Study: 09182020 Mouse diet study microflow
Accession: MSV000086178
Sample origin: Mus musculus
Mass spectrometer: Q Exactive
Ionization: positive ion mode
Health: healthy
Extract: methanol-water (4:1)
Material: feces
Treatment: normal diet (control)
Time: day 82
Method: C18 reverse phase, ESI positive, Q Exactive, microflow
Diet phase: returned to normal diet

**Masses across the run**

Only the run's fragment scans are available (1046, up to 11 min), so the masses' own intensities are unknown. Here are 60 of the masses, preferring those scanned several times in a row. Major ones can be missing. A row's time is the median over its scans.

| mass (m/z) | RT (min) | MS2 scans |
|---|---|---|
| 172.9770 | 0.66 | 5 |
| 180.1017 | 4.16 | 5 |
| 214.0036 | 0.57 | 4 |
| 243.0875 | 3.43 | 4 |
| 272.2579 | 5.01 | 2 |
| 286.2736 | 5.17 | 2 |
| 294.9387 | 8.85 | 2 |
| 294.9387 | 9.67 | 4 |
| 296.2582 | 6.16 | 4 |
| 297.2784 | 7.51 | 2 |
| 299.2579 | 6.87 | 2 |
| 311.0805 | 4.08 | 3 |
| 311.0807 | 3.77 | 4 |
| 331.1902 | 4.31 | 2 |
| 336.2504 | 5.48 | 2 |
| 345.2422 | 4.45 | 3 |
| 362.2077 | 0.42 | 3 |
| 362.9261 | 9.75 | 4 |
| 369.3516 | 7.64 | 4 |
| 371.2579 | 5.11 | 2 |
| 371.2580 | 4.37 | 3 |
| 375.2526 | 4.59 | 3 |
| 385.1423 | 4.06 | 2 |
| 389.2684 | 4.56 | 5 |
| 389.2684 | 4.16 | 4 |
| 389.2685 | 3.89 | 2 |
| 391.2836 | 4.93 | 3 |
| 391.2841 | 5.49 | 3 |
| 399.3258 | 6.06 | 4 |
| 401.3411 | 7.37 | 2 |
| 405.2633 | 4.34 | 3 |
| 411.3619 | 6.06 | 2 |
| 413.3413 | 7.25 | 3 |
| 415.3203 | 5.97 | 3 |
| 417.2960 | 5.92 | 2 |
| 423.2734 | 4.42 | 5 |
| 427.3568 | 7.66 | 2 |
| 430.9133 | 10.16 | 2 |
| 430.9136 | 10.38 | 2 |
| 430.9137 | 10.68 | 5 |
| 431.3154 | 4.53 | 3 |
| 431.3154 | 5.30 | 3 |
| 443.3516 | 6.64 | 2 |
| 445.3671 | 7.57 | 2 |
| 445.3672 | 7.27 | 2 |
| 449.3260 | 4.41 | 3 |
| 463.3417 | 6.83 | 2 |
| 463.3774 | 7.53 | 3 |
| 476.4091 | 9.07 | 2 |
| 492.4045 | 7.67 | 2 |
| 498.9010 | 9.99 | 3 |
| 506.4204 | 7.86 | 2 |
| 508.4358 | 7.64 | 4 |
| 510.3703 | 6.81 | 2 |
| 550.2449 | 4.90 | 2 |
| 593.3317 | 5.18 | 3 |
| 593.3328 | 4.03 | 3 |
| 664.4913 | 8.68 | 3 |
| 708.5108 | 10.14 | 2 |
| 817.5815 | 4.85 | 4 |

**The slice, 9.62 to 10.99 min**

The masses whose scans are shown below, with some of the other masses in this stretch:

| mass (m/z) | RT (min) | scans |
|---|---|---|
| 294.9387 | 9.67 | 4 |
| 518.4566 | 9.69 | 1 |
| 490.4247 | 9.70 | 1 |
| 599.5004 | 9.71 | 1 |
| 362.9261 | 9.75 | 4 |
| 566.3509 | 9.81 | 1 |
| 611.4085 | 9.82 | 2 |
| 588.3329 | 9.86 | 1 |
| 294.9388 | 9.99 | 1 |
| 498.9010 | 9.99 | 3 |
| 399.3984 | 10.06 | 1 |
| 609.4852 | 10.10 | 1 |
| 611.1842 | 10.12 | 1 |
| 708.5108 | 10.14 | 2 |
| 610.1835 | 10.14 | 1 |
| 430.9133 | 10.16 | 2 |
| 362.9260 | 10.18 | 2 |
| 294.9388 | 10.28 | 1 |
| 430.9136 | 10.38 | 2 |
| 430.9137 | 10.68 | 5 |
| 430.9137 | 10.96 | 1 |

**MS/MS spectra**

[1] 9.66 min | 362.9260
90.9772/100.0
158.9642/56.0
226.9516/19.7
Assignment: Reads as salt cluster ion. Confidence 0.80.

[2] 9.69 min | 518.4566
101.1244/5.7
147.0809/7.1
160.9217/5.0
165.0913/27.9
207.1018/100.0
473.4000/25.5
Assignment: C33H60NO3+; most likely C33H56O3 as [M+NH4]+. No structure assigned. Confidence 0.85.
Annotated peaks:
- m/z 147.0809 C10H11O+
- m/z 165.0913 C10H13O2+
- m/z 207.1018 C12H15O3+
- m/z 473.4000 C31H53O3+ loss of C2H7N
Chance of each structure for C33H56O3 [M+NH4]+:
- CC(=O)Oc1c(C)c(C)c2c(c1C)CCC(C)(CCCC(C)CCCCC(C)CCCCC(C)C)O2 (in silico) (0.10)
- none of these (0.90)

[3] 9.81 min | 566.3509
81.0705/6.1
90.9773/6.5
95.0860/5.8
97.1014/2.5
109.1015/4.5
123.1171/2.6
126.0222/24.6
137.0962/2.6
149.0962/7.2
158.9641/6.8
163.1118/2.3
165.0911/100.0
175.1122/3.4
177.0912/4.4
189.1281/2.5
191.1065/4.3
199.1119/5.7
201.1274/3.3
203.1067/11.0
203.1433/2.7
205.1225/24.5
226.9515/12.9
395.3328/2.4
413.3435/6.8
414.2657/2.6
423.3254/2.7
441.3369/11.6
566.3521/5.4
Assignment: Tentative composition C31H52NO6S+. Confidence 0.80.
Annotated peaks:
- m/z 81.0705 C6H9+
- m/z 95.0860 C7H11+
- m/z 109.1015 C8H13+
- m/z 126.0222 C2H8NO3S+
- m/z 149.0962 C10H13O+
- m/z 165.0911 C10H13O2+
- m/z 177.0912 C11H13O2+
- m/z 191.1065 C12H15O2+
- m/z 199.1119 C14H15O+
- m/z 203.1067 C13H15O2+
- m/z 205.1225 C13H17O2+
- m/z 441.3369 C29H45O3+
- m/z 566.3521 C31H52NO6S+ precursor

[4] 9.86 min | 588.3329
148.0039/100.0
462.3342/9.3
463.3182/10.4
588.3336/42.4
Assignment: Tentative composition C31H51NNaO6S+. Confidence 0.56.
Annotated peaks:
- m/z 462.3342 C29H45NNaO2+
- m/z 463.3182 C29H44NaO3+
- m/z 588.3336 C31H51NNaO6S+ precursor

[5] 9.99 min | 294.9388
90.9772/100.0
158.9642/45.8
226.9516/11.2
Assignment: Reads as salt cluster ion. Confidence 0.80.

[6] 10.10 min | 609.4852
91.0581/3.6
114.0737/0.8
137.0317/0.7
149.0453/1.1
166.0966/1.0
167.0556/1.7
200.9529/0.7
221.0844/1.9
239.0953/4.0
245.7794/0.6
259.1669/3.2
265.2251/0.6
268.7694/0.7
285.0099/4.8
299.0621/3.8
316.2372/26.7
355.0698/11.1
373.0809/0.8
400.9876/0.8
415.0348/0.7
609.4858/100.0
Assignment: Reads as siloxane background ion. Confidence 0.95.

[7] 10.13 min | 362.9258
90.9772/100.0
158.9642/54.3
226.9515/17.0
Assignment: Reads as salt cluster ion. Confidence 0.94.

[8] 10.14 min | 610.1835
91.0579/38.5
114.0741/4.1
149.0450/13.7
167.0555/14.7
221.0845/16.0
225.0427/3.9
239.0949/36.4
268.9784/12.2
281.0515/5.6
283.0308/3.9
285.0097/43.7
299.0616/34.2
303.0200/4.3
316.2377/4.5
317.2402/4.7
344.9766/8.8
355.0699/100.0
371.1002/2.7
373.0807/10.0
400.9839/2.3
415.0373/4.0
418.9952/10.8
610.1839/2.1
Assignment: Reads as siloxane background ion. Confidence 0.95.

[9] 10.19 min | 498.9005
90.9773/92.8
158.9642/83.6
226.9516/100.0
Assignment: Reads as salt cluster ion. Confidence 0.96.

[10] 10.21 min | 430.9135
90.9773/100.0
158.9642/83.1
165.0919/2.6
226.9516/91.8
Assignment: Reads as salt cluster ion. Confidence 0.84.

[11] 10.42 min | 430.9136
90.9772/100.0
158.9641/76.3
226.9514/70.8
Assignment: Reads as salt cluster ion. Confidence 0.84.

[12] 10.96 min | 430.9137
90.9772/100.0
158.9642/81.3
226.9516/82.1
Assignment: Reads as salt cluster ion. Confidence 0.84.

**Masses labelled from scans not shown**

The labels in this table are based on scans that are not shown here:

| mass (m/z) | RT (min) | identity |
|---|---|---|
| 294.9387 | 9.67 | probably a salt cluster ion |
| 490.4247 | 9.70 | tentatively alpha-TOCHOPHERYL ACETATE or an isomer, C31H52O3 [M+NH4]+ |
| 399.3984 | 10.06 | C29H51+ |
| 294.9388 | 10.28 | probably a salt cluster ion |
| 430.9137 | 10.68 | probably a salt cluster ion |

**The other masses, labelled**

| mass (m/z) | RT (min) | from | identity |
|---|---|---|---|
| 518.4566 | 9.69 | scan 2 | probably C33H56O3 [M+NH4]+ |
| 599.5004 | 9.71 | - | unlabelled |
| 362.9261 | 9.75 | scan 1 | probably a salt cluster ion |
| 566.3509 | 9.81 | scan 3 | tentatively C31H52NO6S+ |
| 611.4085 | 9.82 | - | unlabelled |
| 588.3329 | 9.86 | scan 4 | tentatively C31H51NNaO6S+ |
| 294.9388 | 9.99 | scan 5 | probably a salt cluster ion |
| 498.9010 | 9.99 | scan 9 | probably a salt cluster ion |
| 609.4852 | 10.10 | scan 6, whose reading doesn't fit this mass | unlabelled |
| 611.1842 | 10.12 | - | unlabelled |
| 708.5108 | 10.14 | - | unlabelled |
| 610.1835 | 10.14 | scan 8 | probably a siloxane background ion |
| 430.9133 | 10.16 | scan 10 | probably a salt cluster ion |
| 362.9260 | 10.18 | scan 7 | probably a salt cluster ion |
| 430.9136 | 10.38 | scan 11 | probably a salt cluster ion |
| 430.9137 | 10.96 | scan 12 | probably a salt cluster ion |